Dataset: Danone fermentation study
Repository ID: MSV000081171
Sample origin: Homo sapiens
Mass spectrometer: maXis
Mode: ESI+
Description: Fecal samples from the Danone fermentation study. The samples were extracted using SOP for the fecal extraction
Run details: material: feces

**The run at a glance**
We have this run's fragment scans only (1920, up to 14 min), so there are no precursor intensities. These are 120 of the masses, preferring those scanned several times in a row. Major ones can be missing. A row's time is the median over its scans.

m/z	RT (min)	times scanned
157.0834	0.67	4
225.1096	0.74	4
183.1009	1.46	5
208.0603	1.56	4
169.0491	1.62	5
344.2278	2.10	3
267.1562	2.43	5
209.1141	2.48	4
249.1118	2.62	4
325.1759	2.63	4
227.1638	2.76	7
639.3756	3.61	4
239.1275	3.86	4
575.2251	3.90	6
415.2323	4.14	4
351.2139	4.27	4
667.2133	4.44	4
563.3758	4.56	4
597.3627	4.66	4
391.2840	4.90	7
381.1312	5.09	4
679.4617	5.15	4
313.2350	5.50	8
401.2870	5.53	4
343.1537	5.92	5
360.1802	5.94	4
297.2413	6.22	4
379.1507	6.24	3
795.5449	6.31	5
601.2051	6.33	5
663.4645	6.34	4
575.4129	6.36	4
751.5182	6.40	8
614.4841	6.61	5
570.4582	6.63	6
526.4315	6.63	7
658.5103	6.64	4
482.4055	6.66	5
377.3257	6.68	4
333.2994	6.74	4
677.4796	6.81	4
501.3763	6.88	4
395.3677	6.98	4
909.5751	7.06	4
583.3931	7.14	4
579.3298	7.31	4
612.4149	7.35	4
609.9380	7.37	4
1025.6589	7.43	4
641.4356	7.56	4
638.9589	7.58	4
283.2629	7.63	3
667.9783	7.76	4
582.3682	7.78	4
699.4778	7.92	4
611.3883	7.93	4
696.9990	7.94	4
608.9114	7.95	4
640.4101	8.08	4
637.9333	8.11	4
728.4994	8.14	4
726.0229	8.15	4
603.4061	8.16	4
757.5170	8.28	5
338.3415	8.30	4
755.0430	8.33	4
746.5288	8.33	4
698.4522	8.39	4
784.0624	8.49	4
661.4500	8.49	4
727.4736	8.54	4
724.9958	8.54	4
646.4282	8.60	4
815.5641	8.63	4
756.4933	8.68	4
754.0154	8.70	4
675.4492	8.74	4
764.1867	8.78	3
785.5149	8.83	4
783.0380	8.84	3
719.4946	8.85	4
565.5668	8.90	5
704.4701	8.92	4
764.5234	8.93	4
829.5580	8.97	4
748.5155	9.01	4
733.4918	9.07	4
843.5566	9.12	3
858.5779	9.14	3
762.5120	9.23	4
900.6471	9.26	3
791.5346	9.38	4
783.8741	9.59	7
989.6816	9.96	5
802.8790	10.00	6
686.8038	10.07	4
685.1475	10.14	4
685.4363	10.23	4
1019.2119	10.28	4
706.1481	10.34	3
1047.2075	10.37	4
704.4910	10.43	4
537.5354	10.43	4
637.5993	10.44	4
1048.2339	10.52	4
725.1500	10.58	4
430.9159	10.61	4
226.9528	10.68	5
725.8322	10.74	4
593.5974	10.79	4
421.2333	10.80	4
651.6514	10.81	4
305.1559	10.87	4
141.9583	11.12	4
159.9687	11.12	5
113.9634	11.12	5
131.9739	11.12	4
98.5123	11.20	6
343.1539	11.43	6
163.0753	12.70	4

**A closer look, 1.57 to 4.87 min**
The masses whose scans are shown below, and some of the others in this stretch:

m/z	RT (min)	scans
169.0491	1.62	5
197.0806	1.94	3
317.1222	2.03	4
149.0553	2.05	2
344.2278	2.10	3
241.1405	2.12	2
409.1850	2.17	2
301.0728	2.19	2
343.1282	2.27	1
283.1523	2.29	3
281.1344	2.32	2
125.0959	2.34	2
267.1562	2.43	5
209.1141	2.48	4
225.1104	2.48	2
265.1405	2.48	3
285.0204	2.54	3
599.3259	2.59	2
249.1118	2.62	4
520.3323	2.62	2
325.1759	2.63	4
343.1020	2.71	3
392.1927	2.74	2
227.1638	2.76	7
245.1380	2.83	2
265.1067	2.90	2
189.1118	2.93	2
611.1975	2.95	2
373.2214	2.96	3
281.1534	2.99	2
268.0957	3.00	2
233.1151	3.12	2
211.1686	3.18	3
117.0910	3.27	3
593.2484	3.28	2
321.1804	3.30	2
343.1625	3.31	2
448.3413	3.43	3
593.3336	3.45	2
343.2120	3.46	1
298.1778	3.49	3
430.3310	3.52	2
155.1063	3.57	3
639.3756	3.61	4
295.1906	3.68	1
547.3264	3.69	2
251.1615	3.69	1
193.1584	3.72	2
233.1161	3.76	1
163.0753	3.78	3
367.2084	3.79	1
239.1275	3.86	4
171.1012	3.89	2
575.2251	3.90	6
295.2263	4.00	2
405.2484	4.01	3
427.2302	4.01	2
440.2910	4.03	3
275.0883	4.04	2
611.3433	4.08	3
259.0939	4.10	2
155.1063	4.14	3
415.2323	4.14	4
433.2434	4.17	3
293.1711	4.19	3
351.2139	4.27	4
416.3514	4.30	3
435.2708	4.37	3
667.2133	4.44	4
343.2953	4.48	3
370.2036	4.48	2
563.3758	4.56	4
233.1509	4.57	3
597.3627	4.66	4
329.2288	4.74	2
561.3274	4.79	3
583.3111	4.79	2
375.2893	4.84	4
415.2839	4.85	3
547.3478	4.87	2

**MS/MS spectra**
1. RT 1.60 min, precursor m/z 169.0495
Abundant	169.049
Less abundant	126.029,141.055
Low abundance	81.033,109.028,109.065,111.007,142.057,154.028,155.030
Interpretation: Ion C8H9O4+, likely [M+H]+ of C8H8O4; structure open.
Fragment ions:
  169.049 = C8H9O4+ (precursor)
  141.055 = C7H9O3+ (CO lost)
  111.007 = C5H3O3+ (C3H6O lost)
  109.028 = C6H5O2+ (C2H4O2 lost)
  81.033 = C5H5O+ (C3H4O3 lost)
Structure candidates for C8H8O4 [M+H]+, most likely first:
  2-hydroxy-5-methoxy-3-methylcyclohexa-2,5-diene-1,4-dione, COC1=CC(=O)C(O)=C(C)C1=O 0.04
  2,6-Dimethoxyquinone, COC1=CC(=O)C=C(OC)C1=O 0.04
  5-Hydroxyvanillin, COc1cc(C=O)cc(O)c1O 0.03
  (3-hydroxy-4-methoxyphenyl) formate, COc1ccc(OC=O)cc1O 0.03
  not listed 0.86

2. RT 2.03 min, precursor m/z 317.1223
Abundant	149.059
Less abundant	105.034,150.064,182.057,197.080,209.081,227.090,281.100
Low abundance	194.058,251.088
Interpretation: Ion formula C14H21O8+; adduct and structure open.
Fragment ions:
  281.100 = C14H17O6+ (2 H2O lost)
  227.090 = C11H15O5+ (C3H6O3 lost)
  209.081 = C11H13O4+
  197.080 = C10H13O4+
  182.057 = C9H10O4+•
  149.059 = C9H9O2+
  105.034 = C7H5O+

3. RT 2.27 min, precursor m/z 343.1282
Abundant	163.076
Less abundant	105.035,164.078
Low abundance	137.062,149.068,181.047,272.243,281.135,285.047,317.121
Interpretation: Ion C18H19N2O5+, likely [M+H]+ of C18H18N2O5; structure open.
Fragment ions:
  163.076 = C10H11O2+

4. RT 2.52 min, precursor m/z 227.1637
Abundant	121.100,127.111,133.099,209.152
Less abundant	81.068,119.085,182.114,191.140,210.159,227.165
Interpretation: Ion formula C13H23O3+; adduct and structure open.
Fragment ions:
  227.165 = C13H23O3+ (precursor)
  209.152 = C13H21O2+ (H2O lost)
  127.111 = C8H15O+
  121.100 = C9H13+
  119.085 = C9H11+
Structure candidates for C13H22O3 [M+H]+, most likely first:
  CC(O)C=CC1C2(C)COC1(C)CC(O)C2 0.07
  4-hydroxy-7,11-dimethyl-1-oxacyclododec-9-en-2-one, CC1C=CCC(C)CCC(O)CC(=O)OC1 0.03
  not listed 0.90

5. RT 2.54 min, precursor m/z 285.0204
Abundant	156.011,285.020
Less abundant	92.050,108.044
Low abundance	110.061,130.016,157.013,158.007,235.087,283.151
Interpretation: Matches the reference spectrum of Sulfachloropyridazine. Formula C10H9ClN4O2S, ion [M+H]+, structure Nc1ccc(S(=O)(=O)Nc2ccc(Cl)nn2)cc1. The spectrum does not separate it from Sulfaclozine (Nc1ccc(S(=O)(=O)Nc2cncc(Cl)n2)cc1). Compound class: Benzenoids > Benzene and substituted derivatives.
Fragment ions:
  285.020 = C10H10ClN4O2S+ (precursor)
  156.011 = C6H6NO2S+
  130.016 = C4H5ClN3+
  110.061 = C6H8NO+
  108.044 = C6H6NO+
  92.050 = C6H6N+

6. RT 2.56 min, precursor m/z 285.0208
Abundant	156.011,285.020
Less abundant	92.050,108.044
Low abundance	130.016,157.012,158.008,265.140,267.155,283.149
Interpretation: C10H9ClN4O2S, seen as [M+H]+. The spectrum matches Sulfachloropyridazine, Nc1ccc(S(=O)(=O)Nc2ccc(Cl)nn2)cc1 (MSI level 2). Ambiguous: Sulfaclozine (Nc1ccc(S(=O)(=O)Nc2cncc(Cl)n2)cc1) fits too. (Benzenoids > Benzene and substituted derivatives).
Fragment ions:
  285.020 = C10H10ClN4O2S+ (precursor)
  156.011 = C6H6NO2S+
  130.016 = C4H5ClN3+
  108.044 = C6H6NO+
  92.050 = C6H6N+

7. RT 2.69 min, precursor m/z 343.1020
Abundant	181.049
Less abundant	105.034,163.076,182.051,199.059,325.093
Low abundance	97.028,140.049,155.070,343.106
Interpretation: Ion formula C15H19O9+; adduct and structure open.
Fragment ions:
  343.106 = C15H19O9+ (precursor)
  325.093 = C15H17O8+ (H2O lost)
  199.059 = C9H11O5+
  181.049 = C9H9O4+
  163.076 = C10H11O2+
  155.070 = C8H11O3+
  105.034 = C7H5O+
  97.028 = C5H5O2+

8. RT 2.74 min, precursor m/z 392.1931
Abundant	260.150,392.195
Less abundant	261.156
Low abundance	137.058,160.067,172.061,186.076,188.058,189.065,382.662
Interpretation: Ion C18H26N5O5+, likely [M+H]+ of C18H25N5O5; structure open. Class: Purine nucleosides.
Fragment ions:
  392.195 = C18H26N5O5+ (precursor)
  260.150 = C13H18N5O+
  189.065 = C10H9N2O2+
Structure candidates for C18H25N5O5 [M+H]+, most likely first:
  CCCCCC(O)c1cnc2c3ncn(C4OC(CO)C(O)C4O)c3ncn12 (in silico) 0.19
  CCCCCC(O)C#Cc1nc(N)c2ncn(C3OC(CO)C(O)C3O)c2n1 0.12
  not listed 0.69

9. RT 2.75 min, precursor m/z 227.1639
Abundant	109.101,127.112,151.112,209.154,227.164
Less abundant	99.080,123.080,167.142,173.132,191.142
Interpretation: Ion formula C13H23O3+; adduct and structure open.
Fragment ions:
  227.164 = C13H23O3+ (precursor)
  209.154 = C13H21O2+ (H2O lost)
  191.142 = C13H19O+ (2 H2O lost)
  173.132 = C13H17+ (3 H2O lost)
  167.142 = C11H19O+ (C2H4O2 lost)
  151.112 = C10H15O+ (C3H8O2 lost)
  127.112 = C8H15O+
  123.080 = C8H11O+
  109.101 = C8H13+
  99.080 = C6H11O+

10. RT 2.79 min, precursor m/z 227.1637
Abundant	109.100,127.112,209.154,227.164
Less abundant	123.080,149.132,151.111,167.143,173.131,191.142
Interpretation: Ion formula C13H23O3+; adduct and structure open.
Fragment ions:
  227.164 = C13H23O3+ (precursor)
  209.154 = C13H21O2+ (H2O lost)
  191.142 = C13H19O+ (2 H2O lost)
  167.143 = C11H19O+ (C2H4O2 lost)
  151.111 = C10H15O+ (C3H8O2 lost)
  149.132 = C11H17+ (C2H6O3 lost)
  127.112 = C8H15O+
  123.080 = C8H11O+
  109.100 = C8H13+

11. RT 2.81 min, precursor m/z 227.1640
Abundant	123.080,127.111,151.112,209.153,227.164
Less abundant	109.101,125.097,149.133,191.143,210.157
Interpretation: Ion formula C13H23O3+; adduct and structure open.
Fragment ions:
  227.164 = C13H23O3+ (precursor)
  209.153 = C13H21O2+ (H2O lost)
  191.143 = C13H19O+ (2 H2O lost)
  151.112 = C10H15O+ (C3H8O2 lost)
  149.133 = C11H17+ (C2H6O3 lost)
  127.111 = C8H15O+
  125.097 = C8H13O+
  123.080 = C8H11O+
  109.101 = C8H13+

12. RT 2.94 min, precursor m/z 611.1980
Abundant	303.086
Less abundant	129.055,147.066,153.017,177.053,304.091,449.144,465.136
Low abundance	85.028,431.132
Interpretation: Tentative: Hesperidin (C28H34O15, [M+H]+), COc1ccc(C2CC(=O)c3c(O)cc(OC4OC(COC5OC(C)C(O)C(O)C5O)C(O)C(O)C4O)cc3O2)cc1O, or a close isomer. Could also be 7-[(2-O-alpha-L-Rhamnopyranosyl-beta-D-glucopyranosyl)oxy]-4',5-dihydroxy-3'-methoxyflavanone (COc1cc(C2CC(=O)c3c(O)cc(OC4OC(CO)C(O)C(O)C4OC4OC(C)C(O)C(O)C4O)cc3O2)ccc1O). Class: Flavonoids.
Fragment ions:
  465.136 = C22H25O11+
  449.144 = C22H25O10+
  431.132 = C22H23O9+
  303.086 = C16H15O6+
  153.017 = C7H5O4+
  147.066 = C6H11O4+
  129.055 = C6H9O3+
  85.028 = C4H5O2+

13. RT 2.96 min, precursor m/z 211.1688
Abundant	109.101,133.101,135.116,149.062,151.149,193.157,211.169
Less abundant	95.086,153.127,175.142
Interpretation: Ion formula C13H23O2+; adduct and structure open. May be an in-source fragment.
Fragment ions:
  211.169 = C13H23O2+ (precursor)
  193.157 = C13H21O+ (H2O lost)
  153.127 = C10H17O+ (C3H6O lost)
  151.149 = C11H19+ (C2H4O2 lost)
  135.116 = C10H15+ (C3H8O2 lost)
  133.101 = C10H13+
  109.101 = C8H13+
  95.086 = C7H11+

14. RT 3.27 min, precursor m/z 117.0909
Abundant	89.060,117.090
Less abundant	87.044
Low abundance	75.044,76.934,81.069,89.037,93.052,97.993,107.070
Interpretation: Ion C6H13O2+, likely [M+H]+ of C6H12O2; structure open. Class: Fatty Acyls.
Fragment ions:
  117.090 = C6H13O2+ (precursor)
  89.060 = C4H9O2+ (C2H4 lost)
  87.044 = C4H7O2+ (C2H6 lost)
  75.044 = C3H7O2+ (C3H6 lost)
Structure candidates for C6H12O2 [M+H]+, most likely first:
  hexanoate, CCCCCC(=O)O 0.37
  4-Methylvaleric acid, CC(C)CCC(=O)O 0.07
  2-Methylvaleric Acid, CCCC(C)C(=O)O 0.04
  2,2-dimethylbutyric acid, CCC(C)(C)C(=O)O 0.03
  2-ethylbutyric acid, CCC(CC)C(=O)O 0.03
  not listed 0.46

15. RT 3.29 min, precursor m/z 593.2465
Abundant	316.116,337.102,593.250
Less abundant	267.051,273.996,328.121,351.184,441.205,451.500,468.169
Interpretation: No formula scored well. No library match.

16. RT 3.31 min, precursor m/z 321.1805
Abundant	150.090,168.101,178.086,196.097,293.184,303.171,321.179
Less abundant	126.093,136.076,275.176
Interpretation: Ion C17H25N2O4+, likely [M+H]+ of C17H24N2O4; structure open.
Fragment ions:
  321.179 = C17H25N2O4+ (precursor)
  303.171 = C17H23N2O3+ (H2O lost)
  293.184 = C16H25N2O3+ (CO lost)
  275.176 = C16H23N2O2+ (CH2O2 lost)
  196.097 = C10H14NO3+
  178.086 = C10H12NO2+
  168.101 = C9H14NO2+
  136.076 = C8H10NO+

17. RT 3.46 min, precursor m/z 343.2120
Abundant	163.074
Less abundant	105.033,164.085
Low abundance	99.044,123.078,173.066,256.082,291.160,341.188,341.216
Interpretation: Ion formula probably C18H31O6+. This ion alone may not settle the call.
Fragment ions:
  291.160 = C17H23O4+
  163.074 = C10H11O2+
  105.033 = C7H5O+
  99.044 = C5H7O2+

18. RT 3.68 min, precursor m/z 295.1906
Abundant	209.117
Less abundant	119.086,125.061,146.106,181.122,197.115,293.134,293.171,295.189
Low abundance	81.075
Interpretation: Ion formula probably C17H27O4+.
Fragment ions:
  295.189 = C17H27O4+ (precursor)
  209.117 = C12H17O3+ (C5H10O lost)
  181.122 = C11H17O2+
  119.086 = C9H11+

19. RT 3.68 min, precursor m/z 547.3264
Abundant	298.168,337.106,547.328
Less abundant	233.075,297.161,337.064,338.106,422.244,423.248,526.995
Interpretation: Ion formula probably C32H43N4O4+. A better scan would help confirm this.
Fragment ions:
  547.328 = C32H43N4O4+ (precursor)
  422.244 = C25H32N3O3+
  337.106 = C18H15N3O4+•
  298.168 = C18H22N2O2+•
  297.161 = C18H21N2O2+

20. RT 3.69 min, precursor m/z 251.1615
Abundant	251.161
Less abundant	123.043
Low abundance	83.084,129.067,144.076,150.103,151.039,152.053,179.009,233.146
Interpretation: Ion formula probably C13H24NaO3+. A better scan would help confirm this.

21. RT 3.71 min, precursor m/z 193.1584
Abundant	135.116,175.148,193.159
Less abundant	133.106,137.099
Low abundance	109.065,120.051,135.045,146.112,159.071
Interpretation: Ion formula C13H21O+; adduct and structure open.
Fragment ions:
  193.159 = C13H21O+ (precursor)
  175.148 = C13H19+ (H2O lost)
  135.116 = C10H15+ (C3H6O lost)
  109.065 = C7H9O+ (C6H12 lost)
Structure candidates for C13H20O [M+H]+, most likely first:
  Ionone, CC(=O)C=CC1C(C)=CCCC1(C)C 0.25
  beta-ionone, CC(=O)C=CC1=C(C)CCCC1(C)C 0.13
  gamma-ionone, C=C1CCCC(C)(C)C1C=CC(C)=O 0.05
  not listed 0.57

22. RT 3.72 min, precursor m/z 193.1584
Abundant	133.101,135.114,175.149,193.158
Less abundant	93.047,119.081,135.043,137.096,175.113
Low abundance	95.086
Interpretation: Ion formula C13H21O+; adduct and structure open.

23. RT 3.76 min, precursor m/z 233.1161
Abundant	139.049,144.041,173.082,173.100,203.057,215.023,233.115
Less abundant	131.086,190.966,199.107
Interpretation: Ion formula probably C12H18NaO3+. This ion alone may not settle the call.

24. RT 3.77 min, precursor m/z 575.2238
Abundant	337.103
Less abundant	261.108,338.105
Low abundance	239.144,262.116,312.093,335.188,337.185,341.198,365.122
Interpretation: Ion formula probably C31H36NaO9+.
Fragment ions:
  337.103 = C18H18NaO5+
  261.108 = C13H18NaO4+

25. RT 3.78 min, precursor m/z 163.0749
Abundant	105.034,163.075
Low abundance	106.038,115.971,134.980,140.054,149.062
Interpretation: Ion formula C10H11O2+; adduct and structure open. A better scan would help confirm this.
Fragment ions:
  163.075 = C10H11O2+ (precursor)
  105.034 = C7H5O+ (C3H6O lost)
Structure candidates, most likely first:
  Allyl benzoate, C=CCOC(=O)c1ccccc1 as [M+H]+ 0.30
  Benzoylacetone, CC(=O)CC(=O)c1ccccc1 as [M+H]+ 0.09
  3-hydroxypropyl benzoate, O=C(OCCCO)c1ccccc1 as [M+H-H2O]+ 0.05
  not listed 0.56

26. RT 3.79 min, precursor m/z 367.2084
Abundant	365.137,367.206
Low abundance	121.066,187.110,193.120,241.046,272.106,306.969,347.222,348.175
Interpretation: Ion formula probably C18H32NaO6+. This ion alone may not settle the call. Much of the strong signal is not assigned to this ion.

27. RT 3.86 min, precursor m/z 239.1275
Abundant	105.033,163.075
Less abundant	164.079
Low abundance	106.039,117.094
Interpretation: Ion C13H19O4+, likely [M+H]+ of C13H18O4; structure open. Class: Benzene and substituted derivatives.
Fragment ions:
  163.075 = C10H11O2+ (C3H8O2 lost)
  105.033 = C7H5O+

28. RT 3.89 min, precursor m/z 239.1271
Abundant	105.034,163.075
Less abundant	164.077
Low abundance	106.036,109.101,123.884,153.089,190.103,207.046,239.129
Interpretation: Ion C13H19O4+, likely [M+H]+ of C13H18O4; structure open. Class: Benzene and substituted derivatives.
Fragment ions:
  239.129 = C13H19O4+ (precursor)
  163.075 = C10H11O2+ (C3H8O2 lost)
  105.034 = C7H5O+

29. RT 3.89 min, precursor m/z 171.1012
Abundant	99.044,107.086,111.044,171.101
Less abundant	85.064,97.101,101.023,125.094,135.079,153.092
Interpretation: Ion formula C9H15O3+; adduct and structure open.
Fragment ions:
  171.101 = C9H15O3+ (precursor)
  153.092 = C9H13O2+ (H2O lost)
  111.044 = C6H7O2+ (C3H8O lost)
  107.086 = C8H11+ (CH2O2 + H2O lost)
  101.023 = C4H5O3+ (C5H10 lost)
  99.044 = C5H7O2+ (C4H8O lost)
  97.101 = C7H13+ (C2H2O3 lost)
  85.064 = C5H9O+ (C4H6O2 lost)

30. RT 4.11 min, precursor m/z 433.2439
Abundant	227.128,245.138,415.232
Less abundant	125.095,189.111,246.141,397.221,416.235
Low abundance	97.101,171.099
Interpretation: Ion formula probably C21H37O9+.
Fragment ions:
  415.232 = C21H35O8+ (H2O lost)
  397.221 = C21H33O7+ (2 H2O lost)
  245.138 = C12H21O5+
  227.128 = C12H19O4+
  189.111 = C9H17O4+
  125.095 = C8H13O+
  97.101 = C7H13+

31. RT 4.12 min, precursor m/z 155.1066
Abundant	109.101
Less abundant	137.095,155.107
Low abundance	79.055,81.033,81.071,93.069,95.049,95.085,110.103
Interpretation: Ion C9H15O2+, likely [M+H]+ of C9H14O2; structure open.
Fragment ions:
  155.107 = C9H15O2+ (precursor)
  109.101 = C8H13+ (CH2O2 lost)
  95.085 = C7H11+ (C2H4O2 lost)
  95.049 = C6H7O+ (C3H8O lost)
  81.033 = C5H5O+ (C4H10O lost)
Structure candidates for C9H14O2 [M+H]+, most likely first:
  2-nonen-4-olide, CCCCCC1C=CC(=O)O1 0.43
  2-butan-2-yl-2,3-dihydropyran-6-one, CCC(C)C1CC=CC(=O)O1 0.05
  2-butyl-3-methyl-2H-furan-5-one, CCCCC1OC(=O)C=C1C 0.03
  not listed 0.49

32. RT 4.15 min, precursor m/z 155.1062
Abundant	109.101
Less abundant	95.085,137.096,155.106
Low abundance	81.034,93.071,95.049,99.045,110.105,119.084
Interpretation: Ion C9H15O2+, likely [M+H]+ of C9H14O2; structure open.
Fragment ions:
  155.106 = C9H15O2+ (precursor)
  137.096 = C9H13O+ (H2O lost)
  109.101 = C8H13+ (CH2O2 lost)
  95.085 = C7H11+ (C2H4O2 lost)
  95.049 = C6H7O+ (C3H8O lost)
  81.034 = C5H5O+ (C4H10O lost)
Structure candidates for C9H14O2 [M+H]+, most likely first:
  2-nonen-4-olide, CCCCCC1C=CC(=O)O1 0.43
  2-butan-2-yl-2,3-dihydropyran-6-one, CCC(C)C1CC=CC(=O)O1 0.05
  2-butyl-3-methyl-2H-furan-5-one, CCCCC1OC(=O)C=C1C 0.03
  not listed 0.49

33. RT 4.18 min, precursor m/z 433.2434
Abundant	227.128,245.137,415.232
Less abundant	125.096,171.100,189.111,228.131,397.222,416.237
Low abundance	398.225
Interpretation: Ion formula probably C21H37O9+.
Fragment ions:
  415.232 = C21H35O8+ (H2O lost)
  397.222 = C21H33O7+ (2 H2O lost)
  245.137 = C12H21O5+
  227.128 = C12H19O4+
  189.111 = C9H17O4+
  125.096 = C8H13O+

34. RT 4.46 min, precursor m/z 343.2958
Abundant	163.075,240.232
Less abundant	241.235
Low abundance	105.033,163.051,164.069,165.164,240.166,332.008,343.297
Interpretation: Ion formula C19H39N2O3+; adduct and structure open. Class: Carboxylic acids and derivatives.
Fragment ions:
  343.297 = C19H39N2O3+ (precursor)
  240.232 = C15H30NO+
  163.075 = C10H11O2+
  105.033 = C7H5O+

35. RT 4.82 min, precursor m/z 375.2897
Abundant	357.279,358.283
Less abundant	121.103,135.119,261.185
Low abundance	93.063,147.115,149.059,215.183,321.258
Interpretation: Ion formula C24H39O3+; adduct and structure open. Class: Steroids and steroid derivatives.
Fragment ions:
  357.279 = C24H37O2+ (H2O lost)
  321.258 = C24H33+ (3 H2O lost)
  261.185 = C17H25O2+
  149.059 = C9H9O2+

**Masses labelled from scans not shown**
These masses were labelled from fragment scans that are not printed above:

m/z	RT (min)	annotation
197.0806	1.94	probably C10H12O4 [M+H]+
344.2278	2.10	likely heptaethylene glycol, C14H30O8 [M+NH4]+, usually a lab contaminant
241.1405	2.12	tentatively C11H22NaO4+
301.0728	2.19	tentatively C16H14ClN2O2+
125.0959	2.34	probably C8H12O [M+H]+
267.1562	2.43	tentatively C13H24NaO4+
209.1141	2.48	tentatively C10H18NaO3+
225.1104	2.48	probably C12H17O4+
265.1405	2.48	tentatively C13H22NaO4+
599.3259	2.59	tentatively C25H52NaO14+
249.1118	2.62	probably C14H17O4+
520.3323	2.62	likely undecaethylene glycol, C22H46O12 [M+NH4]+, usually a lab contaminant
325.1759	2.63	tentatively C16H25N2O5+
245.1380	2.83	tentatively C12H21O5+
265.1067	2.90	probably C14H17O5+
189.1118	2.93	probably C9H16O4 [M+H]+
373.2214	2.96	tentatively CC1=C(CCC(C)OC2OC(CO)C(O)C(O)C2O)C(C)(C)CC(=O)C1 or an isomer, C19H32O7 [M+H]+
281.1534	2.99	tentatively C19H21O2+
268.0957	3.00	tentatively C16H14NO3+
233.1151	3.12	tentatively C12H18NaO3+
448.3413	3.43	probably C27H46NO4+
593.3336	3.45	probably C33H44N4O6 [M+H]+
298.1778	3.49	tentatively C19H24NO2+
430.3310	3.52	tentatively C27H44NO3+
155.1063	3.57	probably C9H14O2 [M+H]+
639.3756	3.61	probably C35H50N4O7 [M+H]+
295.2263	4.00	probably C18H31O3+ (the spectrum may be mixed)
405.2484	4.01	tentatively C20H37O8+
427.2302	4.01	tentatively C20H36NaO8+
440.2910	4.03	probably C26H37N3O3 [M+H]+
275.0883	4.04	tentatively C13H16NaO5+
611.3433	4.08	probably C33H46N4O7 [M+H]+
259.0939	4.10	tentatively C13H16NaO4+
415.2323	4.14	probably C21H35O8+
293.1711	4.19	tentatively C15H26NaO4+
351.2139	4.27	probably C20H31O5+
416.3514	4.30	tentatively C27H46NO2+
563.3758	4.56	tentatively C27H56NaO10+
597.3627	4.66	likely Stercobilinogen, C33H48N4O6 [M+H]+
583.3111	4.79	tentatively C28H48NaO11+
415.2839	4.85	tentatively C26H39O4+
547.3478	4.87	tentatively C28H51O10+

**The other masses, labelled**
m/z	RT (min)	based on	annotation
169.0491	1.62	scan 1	probably C8H8O4 [M+H]+
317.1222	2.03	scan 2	C14H21O8+
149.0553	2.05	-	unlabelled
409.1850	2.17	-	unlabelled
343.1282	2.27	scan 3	probably C18H18N2O5 [M+H]+
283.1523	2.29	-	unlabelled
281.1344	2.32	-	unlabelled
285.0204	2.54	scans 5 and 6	putatively Sulfachloropyridazine or an isomer, C10H9ClN4O2S [M+H]+, often an added standard
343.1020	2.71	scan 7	C15H19O9+
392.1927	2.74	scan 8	probably C18H25N5O5 [M+H]+
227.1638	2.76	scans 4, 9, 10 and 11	C13H23O3+
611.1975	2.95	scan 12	tentatively Hesperidin or an isomer, C28H34O15 [M+H]+
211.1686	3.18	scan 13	C13H23O2+
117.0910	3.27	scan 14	probably C6H12O2 [M+H]+
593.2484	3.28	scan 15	unlabelled
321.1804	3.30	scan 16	probably C17H24N2O4 [M+H]+
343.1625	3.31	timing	probably [M+Na]+ of the molecule that gives 321.1804 (C17H24N2O4)
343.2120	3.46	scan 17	tentatively C18H31O6+
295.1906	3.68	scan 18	tentatively C17H27O4+
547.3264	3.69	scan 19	tentatively C32H43N4O4+
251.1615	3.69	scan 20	tentatively C13H24NaO3+
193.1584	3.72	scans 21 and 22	C13H21O+
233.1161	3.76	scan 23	tentatively C12H18NaO3+
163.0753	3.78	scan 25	probably C10H11O2+
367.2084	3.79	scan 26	tentatively C18H32NaO6+ (the spectrum may be mixed)
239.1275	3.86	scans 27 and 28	probably C13H18O4 [M+H]+
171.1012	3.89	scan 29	C9H15O3+
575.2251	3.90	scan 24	tentatively C31H36NaO9+
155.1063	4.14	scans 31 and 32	probably C9H14O2 [M+H]+
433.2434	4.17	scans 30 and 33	tentatively C21H37O9+
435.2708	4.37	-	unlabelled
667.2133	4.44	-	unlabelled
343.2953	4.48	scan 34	C19H39N2O3+
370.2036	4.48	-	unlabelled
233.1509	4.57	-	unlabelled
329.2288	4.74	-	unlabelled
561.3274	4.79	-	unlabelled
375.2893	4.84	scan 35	C24H39O3+

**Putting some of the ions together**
- At 3.30 min, 2 masses probably come from one molecule, C17H24N2O4: 321.1804 [M+H]+ and 343.1625 [M+Na]+.